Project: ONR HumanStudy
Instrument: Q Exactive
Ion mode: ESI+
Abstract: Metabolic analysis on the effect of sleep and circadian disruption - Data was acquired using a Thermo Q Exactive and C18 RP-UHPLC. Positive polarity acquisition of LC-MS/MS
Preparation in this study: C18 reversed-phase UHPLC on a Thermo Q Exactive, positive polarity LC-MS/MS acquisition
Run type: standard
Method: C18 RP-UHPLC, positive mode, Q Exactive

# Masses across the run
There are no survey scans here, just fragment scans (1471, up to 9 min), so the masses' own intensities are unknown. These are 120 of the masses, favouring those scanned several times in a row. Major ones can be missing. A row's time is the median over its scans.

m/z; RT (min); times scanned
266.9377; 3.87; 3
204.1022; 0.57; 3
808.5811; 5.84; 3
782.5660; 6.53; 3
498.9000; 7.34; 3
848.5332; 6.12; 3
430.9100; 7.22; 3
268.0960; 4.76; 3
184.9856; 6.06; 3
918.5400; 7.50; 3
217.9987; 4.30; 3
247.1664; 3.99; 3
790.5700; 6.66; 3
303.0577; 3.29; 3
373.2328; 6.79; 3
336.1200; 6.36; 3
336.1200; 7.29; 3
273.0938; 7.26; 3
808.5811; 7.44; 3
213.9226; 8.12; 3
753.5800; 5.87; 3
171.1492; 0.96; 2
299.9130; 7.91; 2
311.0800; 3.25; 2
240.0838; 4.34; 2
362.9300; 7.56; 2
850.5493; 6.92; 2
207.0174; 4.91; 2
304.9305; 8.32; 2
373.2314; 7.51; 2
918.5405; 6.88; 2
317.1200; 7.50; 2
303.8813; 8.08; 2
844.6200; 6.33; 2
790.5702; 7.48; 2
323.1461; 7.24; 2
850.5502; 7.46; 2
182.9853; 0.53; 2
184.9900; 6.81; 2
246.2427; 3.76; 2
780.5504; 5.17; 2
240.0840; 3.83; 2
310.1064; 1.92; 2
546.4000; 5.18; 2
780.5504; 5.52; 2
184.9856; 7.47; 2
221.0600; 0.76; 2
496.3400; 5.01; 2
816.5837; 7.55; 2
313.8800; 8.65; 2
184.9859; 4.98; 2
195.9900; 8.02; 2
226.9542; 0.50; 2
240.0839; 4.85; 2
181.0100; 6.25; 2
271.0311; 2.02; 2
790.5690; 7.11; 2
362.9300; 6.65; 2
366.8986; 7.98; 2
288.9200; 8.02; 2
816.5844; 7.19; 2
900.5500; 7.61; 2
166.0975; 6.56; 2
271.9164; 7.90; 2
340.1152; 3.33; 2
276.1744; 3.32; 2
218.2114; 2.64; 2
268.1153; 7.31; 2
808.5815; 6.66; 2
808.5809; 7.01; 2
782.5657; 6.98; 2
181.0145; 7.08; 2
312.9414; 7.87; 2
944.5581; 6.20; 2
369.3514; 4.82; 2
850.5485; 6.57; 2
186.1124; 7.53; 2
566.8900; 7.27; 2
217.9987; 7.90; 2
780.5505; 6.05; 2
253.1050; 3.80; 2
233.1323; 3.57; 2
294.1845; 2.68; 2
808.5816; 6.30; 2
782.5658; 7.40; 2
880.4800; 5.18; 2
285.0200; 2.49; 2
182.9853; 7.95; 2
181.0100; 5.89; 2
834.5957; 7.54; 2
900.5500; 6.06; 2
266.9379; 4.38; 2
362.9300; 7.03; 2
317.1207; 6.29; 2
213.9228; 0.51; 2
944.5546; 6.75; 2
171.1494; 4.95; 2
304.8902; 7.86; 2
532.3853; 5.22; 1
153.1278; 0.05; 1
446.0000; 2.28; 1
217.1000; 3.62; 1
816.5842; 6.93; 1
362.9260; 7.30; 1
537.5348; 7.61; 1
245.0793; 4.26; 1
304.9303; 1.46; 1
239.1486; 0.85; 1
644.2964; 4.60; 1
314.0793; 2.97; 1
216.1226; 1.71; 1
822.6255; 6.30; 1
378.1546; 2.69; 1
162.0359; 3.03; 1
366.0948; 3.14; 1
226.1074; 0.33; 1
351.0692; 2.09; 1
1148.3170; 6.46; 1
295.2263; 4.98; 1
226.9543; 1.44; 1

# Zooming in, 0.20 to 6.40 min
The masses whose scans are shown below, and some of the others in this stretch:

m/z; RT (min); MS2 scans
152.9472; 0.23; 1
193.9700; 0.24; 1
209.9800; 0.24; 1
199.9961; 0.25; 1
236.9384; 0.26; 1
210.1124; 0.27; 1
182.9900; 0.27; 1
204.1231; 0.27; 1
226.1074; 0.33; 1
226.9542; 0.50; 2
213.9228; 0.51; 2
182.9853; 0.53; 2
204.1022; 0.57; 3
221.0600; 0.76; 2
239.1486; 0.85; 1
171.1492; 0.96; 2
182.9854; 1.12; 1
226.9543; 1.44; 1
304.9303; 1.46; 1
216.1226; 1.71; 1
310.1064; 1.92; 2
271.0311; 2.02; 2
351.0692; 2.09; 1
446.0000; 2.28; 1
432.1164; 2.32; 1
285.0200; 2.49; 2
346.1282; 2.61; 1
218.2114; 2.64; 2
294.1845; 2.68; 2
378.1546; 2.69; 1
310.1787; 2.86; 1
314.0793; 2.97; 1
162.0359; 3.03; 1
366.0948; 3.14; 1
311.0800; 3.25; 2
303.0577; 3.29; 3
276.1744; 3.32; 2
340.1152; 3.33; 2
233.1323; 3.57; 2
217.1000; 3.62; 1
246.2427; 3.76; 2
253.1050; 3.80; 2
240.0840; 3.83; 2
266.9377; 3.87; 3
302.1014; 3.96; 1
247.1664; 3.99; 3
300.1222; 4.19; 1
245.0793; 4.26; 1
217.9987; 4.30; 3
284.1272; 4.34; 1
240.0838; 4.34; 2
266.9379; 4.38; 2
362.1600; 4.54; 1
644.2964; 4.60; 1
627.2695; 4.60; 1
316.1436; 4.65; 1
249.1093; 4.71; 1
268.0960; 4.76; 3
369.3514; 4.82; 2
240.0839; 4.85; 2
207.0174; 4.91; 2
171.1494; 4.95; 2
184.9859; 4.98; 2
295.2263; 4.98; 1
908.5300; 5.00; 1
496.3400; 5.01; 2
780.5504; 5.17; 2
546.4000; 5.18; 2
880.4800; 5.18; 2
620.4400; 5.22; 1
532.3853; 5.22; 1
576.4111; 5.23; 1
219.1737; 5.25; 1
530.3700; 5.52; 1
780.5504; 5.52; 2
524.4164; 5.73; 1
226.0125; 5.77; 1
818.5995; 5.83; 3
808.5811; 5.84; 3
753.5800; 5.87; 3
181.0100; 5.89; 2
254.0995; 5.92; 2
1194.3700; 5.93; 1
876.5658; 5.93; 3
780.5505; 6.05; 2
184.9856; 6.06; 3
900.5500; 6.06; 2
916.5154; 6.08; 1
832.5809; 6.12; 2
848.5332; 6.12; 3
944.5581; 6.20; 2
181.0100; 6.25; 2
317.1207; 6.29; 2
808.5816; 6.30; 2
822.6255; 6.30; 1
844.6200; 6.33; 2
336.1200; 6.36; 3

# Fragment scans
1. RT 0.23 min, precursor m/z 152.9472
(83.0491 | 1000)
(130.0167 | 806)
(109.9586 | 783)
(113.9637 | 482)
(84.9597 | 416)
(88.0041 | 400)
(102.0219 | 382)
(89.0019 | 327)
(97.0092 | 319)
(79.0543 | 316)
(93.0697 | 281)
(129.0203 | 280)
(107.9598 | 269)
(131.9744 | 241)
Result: No confident formula. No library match.

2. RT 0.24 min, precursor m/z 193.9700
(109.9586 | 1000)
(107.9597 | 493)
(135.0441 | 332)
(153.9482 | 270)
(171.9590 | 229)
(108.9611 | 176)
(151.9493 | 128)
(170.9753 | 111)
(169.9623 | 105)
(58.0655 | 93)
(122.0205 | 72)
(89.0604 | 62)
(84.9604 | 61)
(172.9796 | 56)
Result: Reads as inorganic or metal-containing ion. Confidence 0.80.

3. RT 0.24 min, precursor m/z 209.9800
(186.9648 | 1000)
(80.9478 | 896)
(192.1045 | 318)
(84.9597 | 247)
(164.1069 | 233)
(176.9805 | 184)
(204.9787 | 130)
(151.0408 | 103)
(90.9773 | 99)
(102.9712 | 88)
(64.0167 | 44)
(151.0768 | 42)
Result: Reads as inorganic or metal-containing ion. Confidence 0.80.

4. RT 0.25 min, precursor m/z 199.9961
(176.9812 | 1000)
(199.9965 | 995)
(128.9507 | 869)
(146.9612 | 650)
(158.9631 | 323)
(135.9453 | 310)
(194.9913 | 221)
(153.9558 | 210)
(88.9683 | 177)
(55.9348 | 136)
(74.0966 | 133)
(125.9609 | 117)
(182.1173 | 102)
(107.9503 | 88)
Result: Reads as inorganic or metal-containing ion. Confidence 0.80.

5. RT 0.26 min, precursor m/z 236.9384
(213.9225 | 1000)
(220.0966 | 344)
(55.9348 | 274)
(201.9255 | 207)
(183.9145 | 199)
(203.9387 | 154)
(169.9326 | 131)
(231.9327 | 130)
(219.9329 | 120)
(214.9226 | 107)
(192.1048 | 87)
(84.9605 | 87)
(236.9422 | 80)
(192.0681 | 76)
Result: Reads as inorganic or metal-containing ion. Confidence 0.80.

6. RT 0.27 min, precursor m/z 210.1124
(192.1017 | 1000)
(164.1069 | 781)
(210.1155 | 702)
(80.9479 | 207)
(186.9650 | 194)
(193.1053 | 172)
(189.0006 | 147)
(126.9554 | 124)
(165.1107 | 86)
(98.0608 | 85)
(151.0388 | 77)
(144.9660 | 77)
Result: Precursor loses H2O to 192.1017, CH2O2 to 164.1069. Formula candidates: C11H16NO3+ 0.93. The first would be C11H15NO3 as [M+H]+. If C11H16NO3+: peaks explained: 192.1017 C11H14NO2+, 164.1069 C10H14NO+. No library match.

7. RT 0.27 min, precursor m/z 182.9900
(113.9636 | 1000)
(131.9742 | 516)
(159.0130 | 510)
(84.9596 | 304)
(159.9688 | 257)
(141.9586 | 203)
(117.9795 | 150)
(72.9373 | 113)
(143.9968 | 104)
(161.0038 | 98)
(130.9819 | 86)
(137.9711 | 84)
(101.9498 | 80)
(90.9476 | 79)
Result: Reads as inorganic or metal-containing ion. Confidence 0.80.

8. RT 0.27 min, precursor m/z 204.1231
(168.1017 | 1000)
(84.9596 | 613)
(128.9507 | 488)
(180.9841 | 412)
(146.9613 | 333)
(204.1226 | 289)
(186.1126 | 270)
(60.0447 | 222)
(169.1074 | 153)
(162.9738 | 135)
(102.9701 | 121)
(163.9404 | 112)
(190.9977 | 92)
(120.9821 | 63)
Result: Precursor loses H2O to 186.1126, 2 H2O to 168.1017. Peaks explained: 186.1126 C9H16NO3+, 168.1017 C9H14NO2+, 60.0447 C2H6NO+. Ion formula probably C9H18NO4+. Some main peaks are unassigned, so the spectrum may be mixed.

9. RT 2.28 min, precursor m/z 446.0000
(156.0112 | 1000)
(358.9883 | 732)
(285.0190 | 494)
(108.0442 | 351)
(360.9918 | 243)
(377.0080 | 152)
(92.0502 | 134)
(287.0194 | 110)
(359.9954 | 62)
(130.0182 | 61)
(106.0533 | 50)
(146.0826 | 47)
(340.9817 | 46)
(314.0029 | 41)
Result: Formula candidates: C10H14N3O13P2+ 0.13. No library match.

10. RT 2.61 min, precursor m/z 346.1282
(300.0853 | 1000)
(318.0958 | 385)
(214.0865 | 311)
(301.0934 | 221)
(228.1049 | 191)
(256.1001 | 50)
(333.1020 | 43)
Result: Precursor loses C2H4 to 318.0958, C2H6O to 300.0853, C5H8O4 to 214.0865. No confident formula. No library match.

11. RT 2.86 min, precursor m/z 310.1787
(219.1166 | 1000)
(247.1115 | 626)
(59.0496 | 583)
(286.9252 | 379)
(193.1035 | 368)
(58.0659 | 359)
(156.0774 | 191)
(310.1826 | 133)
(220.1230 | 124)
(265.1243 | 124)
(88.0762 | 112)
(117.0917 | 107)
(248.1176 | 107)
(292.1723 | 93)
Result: Precursor loses C3H9NO2 to 219.1166. Ion formula probably C20H24NO2+. Confidence 0.77.

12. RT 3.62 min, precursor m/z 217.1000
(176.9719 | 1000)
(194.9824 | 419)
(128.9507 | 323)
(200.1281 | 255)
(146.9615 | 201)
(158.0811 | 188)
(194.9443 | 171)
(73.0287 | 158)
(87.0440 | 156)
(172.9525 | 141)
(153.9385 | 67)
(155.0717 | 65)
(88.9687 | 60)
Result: No confident formula. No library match.

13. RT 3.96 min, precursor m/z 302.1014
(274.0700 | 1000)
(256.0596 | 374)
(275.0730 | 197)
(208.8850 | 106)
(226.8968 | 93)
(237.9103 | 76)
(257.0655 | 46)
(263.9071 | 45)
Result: Ion C16H16NO5+, likely [M+H]+ of C16H15NO5; structure open. Confidence 0.93.
Ranked candidates for C16H15NO5 [M+H]+: CCOC(=O)c1cn2c3c(cc(OC)cc3c1=O)C(=O)CC2 (0.13) | CCOC(=O)c1cn2c(cc1=O)-c1cc(O)c(O)cc1CC2 (0.12) | none of these (0.75)

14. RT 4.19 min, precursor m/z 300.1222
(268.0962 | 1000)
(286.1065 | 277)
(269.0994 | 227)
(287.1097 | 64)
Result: Peaks explained: 286.1065 C16H16NO4+, 268.0962 C16H14NO3+. Ion C17H18NO4+, likely [M+H]+ of C17H17NO4; structure open. Confidence 0.98. Likely class: Coumarins and derivatives.
Ranked candidates for C17H17NO4 [M+H]+: COC(=O)c1cc2cc3c4c(c2oc1=O)CCCN4CCC3 (in silico) (0.20) | none of these (0.80)

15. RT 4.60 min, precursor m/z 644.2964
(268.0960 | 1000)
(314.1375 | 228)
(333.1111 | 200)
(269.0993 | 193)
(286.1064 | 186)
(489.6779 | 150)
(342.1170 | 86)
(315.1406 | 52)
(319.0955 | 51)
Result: Likely Coumarin 314, CCOC(=O)c1cc2cc3c4c(c2oc1=O)CCCN4CCC3 (C18H19NO4, [2M+NH4]+). This ion alone may not settle the call. Confidence 0.78.

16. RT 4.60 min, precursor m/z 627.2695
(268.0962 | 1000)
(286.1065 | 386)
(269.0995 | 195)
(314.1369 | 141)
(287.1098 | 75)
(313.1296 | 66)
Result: Comes out with scan 15, and together they fit one molecule, C18H19NO4, as [2M+NH4]+ there and [2M+H]+ here. The ion is then C36H39N2O8+.

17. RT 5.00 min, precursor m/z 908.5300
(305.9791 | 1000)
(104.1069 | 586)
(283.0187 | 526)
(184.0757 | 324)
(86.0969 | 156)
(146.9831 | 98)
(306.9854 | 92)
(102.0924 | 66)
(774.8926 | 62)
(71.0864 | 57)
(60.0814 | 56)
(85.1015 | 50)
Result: No confident formula. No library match.

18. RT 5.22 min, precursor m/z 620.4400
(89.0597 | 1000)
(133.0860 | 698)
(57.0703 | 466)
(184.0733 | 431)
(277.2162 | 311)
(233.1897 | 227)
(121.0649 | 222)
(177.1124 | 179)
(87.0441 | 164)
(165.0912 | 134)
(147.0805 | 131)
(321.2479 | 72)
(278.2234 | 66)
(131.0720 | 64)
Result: Peaks explained: 277.2162 C18H29O2+, 233.1897 C16H25O+, 133.0860 C6H13O3+, 121.0649 C8H9O+, 89.0597 C4H9O2+, 57.0703 C4H9+. Level 4: C32H62NO10+.

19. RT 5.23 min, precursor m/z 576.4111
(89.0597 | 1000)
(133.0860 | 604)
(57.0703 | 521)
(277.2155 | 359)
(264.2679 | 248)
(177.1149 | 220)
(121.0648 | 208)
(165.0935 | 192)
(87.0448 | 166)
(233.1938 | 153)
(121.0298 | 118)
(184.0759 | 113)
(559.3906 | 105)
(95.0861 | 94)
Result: Assigned product ions: 133.0860 C6H13O3+, 89.0597 C4H9O2+. The ion is C30H58NO9+. Confidence 1.00.

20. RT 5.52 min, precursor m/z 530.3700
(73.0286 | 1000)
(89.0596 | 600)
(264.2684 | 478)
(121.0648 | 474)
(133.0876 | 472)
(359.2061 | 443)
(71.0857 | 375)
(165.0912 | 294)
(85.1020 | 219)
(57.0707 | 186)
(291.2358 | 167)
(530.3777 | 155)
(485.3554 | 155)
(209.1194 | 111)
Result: Peaks explained: 359.2061 C18H31O7+, 264.2684 C18H34N+, 121.0648 C8H9O+, 73.0286 C3H5O2+. The ion is C28H52NO8+. Confidence 0.91.

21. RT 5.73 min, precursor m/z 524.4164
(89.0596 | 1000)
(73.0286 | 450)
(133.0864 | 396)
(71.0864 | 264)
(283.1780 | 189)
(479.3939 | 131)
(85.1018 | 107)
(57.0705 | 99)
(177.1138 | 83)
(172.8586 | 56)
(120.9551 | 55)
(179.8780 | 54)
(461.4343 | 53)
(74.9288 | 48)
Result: Assigned product ions: 479.3939 C26H55O7+, 73.0286 C3H5O2+, 71.0864 C5H11+. Ion C27H58NO8+, likely [M+NH4]+ of C27H54O8; structure open. Confidence 0.95.
Ranked candidates for C27H54O8 [M+NH4]+: CCCCCCCCCCCCCCOCCOCCOCCOCCOCCOCCOC=O (in silico) (0.14) | none of these (0.86)

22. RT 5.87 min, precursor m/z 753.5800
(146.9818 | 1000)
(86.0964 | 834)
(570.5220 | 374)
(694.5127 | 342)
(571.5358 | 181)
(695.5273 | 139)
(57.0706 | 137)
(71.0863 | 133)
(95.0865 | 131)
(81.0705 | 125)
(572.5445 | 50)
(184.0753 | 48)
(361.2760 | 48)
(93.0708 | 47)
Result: No confident formula. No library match.

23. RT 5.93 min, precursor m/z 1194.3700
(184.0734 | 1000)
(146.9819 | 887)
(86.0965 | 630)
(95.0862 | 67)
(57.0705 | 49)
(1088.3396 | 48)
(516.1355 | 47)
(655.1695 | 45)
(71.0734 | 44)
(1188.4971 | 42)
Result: No confident formula. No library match.

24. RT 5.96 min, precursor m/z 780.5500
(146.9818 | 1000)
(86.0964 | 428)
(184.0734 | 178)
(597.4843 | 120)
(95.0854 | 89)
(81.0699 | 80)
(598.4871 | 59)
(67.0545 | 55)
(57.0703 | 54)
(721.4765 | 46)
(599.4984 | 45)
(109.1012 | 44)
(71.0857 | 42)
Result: Assigned product ions: 146.9818 C2H5NaO4P+, 95.0854 C7H11+, 86.0964 C5H12N+, 81.0699 C6H9+, 67.0545 C5H7+, 57.0703 C4H9+. Ion C42H80NNaO8P+, likely [M+Na]+ of C42H80NO8P; structure open. Confidence 0.82.

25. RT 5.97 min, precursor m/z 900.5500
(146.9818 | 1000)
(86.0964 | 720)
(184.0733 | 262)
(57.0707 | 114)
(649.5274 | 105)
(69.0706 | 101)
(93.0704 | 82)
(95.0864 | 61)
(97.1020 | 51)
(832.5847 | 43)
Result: No confident formula. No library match.

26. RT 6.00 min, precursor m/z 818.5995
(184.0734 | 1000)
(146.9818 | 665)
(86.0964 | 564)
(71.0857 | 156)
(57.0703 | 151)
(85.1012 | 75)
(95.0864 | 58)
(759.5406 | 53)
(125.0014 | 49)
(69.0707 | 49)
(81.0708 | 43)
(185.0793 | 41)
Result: No confident formula. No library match.

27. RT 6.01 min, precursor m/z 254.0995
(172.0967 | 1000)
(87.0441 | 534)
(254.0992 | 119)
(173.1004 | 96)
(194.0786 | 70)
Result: Tentatively 2-[acetyl(2-acetyloxyethyl)amino]ethyl acetate, CC(=O)OCCN(CCOC(C)=O)C(C)=O (C10H17NO5, [M+Na]+). Confidence 0.65. Likely class: Carboxylic acids and derivatives.
Ranked candidates for C10H17NO5 [M+Na]+: 2-[acetyl(2-acetyloxyethyl)amino]ethyl acetate, CC(=O)OCCN(CCOC(C)=O)C(C)=O (0.65) | none of these (0.35)

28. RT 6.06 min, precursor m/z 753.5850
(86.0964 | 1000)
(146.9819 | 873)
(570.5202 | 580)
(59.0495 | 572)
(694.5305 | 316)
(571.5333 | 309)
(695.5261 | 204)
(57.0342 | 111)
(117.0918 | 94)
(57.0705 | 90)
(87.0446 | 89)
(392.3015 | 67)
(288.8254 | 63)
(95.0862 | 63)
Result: Probably SM 36:1;O2, C41H83N2O6P, as [M+Na]+. A better scan would help confirm this. Confidence 0.74.

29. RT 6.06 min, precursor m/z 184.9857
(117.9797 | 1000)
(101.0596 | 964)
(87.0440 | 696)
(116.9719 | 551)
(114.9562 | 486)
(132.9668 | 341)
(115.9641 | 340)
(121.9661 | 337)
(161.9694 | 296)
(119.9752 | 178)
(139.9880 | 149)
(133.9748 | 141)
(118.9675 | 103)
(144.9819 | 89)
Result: Reads as inorganic or metal-containing ion. Confidence 0.80.

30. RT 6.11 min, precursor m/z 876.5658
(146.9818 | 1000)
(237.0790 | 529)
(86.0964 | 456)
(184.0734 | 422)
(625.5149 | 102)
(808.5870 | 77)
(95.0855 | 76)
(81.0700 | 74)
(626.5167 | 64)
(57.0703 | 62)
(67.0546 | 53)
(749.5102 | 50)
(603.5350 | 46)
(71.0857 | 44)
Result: No confident formula. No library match.

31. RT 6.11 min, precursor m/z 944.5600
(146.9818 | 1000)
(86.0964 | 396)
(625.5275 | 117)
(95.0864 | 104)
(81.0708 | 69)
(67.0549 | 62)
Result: No confident formula. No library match.

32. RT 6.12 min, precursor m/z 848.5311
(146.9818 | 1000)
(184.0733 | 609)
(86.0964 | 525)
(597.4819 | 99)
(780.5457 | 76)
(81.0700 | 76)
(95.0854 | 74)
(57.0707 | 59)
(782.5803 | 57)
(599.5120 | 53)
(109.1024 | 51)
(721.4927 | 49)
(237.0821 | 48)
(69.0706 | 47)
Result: No confident formula. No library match.

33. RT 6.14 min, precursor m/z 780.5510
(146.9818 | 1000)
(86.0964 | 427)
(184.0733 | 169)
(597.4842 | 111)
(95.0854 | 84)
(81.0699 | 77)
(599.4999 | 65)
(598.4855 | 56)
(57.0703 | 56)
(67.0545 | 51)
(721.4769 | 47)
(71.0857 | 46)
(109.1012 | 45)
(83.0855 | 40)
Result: Ion C42H80NNaO8P+, likely [M+Na]+ of C42H80NO8P; structure open. Confidence 0.82.

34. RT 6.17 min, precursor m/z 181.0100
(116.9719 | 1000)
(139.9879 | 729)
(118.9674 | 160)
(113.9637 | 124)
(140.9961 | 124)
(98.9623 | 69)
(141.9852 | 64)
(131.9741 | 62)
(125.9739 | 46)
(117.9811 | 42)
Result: Reads as inorganic or metal-containing ion. A better scan would help confirm this. Confidence 0.53.

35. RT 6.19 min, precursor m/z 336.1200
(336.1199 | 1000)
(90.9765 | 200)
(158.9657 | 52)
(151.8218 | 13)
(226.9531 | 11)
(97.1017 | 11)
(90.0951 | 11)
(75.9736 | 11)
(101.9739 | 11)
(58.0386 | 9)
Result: The ion is C18H19NNaO4+. This ion alone may not settle the call.

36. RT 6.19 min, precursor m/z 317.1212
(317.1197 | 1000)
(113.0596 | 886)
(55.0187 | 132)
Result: Ion formula probably C12H22NaO8+. This ion alone may not settle the call. Confidence 0.84.

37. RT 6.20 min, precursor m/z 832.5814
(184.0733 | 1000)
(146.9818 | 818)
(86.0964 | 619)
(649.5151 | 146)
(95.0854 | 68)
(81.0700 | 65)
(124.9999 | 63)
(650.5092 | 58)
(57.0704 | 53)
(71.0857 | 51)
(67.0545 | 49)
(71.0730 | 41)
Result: Peaks explained: 146.9818 C2H5NaO4P+, 95.0854 C7H11+, 86.0964 C5H12N+, 81.0700 C6H9+. Ion formula probably C46H84NNaO8P+. Confidence 0.81.

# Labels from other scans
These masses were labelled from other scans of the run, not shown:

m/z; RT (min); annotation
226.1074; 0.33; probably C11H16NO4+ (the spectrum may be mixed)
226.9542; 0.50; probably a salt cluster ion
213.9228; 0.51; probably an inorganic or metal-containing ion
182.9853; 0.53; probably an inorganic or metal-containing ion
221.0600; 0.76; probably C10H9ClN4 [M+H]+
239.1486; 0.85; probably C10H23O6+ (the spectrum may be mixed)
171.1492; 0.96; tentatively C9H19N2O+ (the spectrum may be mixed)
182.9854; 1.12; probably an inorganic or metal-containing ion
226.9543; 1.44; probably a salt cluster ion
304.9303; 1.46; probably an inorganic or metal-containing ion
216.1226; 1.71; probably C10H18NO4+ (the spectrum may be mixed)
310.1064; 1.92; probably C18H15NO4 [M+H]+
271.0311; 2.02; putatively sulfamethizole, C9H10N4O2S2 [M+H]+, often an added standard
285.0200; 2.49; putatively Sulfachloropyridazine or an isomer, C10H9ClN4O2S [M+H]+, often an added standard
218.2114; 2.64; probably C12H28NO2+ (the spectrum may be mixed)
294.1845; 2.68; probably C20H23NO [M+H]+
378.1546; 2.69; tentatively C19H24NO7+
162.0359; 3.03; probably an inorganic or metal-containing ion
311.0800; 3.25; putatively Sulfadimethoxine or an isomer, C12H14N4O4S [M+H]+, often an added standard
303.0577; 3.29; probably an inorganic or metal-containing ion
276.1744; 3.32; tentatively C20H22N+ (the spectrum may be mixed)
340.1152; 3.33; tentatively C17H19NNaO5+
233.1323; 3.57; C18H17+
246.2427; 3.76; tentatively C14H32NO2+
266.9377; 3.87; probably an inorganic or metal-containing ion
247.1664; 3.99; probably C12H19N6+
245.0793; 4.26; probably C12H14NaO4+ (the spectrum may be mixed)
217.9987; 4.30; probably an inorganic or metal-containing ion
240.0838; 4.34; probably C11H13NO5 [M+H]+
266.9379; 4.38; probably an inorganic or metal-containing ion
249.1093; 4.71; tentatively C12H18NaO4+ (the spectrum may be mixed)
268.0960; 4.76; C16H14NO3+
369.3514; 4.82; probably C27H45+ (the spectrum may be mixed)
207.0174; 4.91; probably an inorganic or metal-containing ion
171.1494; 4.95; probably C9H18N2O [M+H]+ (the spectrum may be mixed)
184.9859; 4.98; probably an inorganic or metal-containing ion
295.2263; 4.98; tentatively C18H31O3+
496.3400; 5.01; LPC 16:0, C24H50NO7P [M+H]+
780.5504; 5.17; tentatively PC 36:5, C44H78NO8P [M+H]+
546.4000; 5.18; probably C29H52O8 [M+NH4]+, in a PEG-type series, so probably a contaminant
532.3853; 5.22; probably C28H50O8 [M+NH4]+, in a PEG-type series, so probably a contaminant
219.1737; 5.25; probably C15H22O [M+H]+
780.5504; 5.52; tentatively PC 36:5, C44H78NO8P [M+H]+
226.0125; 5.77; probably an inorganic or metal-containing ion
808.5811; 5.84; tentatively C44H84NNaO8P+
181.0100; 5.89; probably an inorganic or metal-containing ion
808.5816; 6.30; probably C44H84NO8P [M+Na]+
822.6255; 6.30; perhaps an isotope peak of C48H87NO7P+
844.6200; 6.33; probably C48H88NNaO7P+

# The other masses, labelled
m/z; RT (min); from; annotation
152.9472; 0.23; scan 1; unknown
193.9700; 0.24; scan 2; probably an inorganic or metal-containing ion
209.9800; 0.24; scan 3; probably an inorganic or metal-containing ion
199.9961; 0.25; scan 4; probably an inorganic or metal-containing ion
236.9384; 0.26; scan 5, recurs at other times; probably an inorganic or metal-containing ion (perhaps background, or a peak's tail)
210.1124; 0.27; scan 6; unknown
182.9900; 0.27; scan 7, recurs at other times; probably an inorganic or metal-containing ion (perhaps background, or a peak's tail)
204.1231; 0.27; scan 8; tentatively C9H18NO4+ (the spectrum may be mixed)
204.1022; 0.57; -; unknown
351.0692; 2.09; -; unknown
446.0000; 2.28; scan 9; unknown
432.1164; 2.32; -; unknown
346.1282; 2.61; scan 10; unknown
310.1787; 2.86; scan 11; tentatively C20H24NO2+
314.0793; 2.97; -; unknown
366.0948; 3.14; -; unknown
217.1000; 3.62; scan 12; unknown
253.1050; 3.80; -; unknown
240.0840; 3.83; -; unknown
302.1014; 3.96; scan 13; probably C16H15NO5 [M+H]+
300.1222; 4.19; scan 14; probably C17H17NO4 [M+H]+
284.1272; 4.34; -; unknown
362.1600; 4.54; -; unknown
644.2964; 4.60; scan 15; likely Coumarin 314, C18H19NO4 [2M+NH4]+, usually a lab contaminant
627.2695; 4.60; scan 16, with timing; probably [2M+H]+ of the molecule that gives 644.2964 (likely Coumarin 314), usually a lab contaminant
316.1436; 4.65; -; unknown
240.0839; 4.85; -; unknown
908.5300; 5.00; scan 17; unknown
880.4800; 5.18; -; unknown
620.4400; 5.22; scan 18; C32H62NO10+, in a PEG-type series, so probably a contaminant
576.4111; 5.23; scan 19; C30H58NO9+, in a PEG-type series, so probably a contaminant
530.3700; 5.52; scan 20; C28H52NO8+
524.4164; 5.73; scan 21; probably C27H54O8 [M+NH4]+
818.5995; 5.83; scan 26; unknown
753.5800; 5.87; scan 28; likely SM 36:1;O2, C41H83N2O6P [M+Na]+
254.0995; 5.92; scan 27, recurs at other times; tentatively 2-[acetyl(2-acetyloxyethyl)amino]ethyl acetate, C10H17NO5 [M+Na]+, usually a lab contaminant (perhaps background, or a peak's tail)
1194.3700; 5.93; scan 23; unknown
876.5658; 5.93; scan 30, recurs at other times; unknown (perhaps background, or a peak's tail)
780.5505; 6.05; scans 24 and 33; probably C42H80NO8P [M+Na]+
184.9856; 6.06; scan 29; probably an inorganic or metal-containing ion
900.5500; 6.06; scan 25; unknown
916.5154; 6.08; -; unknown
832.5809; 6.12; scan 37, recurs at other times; tentatively C46H84NNaO8P+ (perhaps background, or a peak's tail)
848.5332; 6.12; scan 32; unknown
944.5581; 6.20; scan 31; unknown
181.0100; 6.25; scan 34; probably an inorganic or metal-containing ion
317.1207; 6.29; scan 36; tentatively C12H22NaO8+
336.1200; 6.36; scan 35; probably C18H19NNaO4+

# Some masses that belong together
- At 4.60 min, 2 masses probably come from one molecule, likely Coumarin 314 (C18H19NO4), usually a lab contaminant: 644.2964 [2M+NH4]+ and 627.2695 [2M+H]+.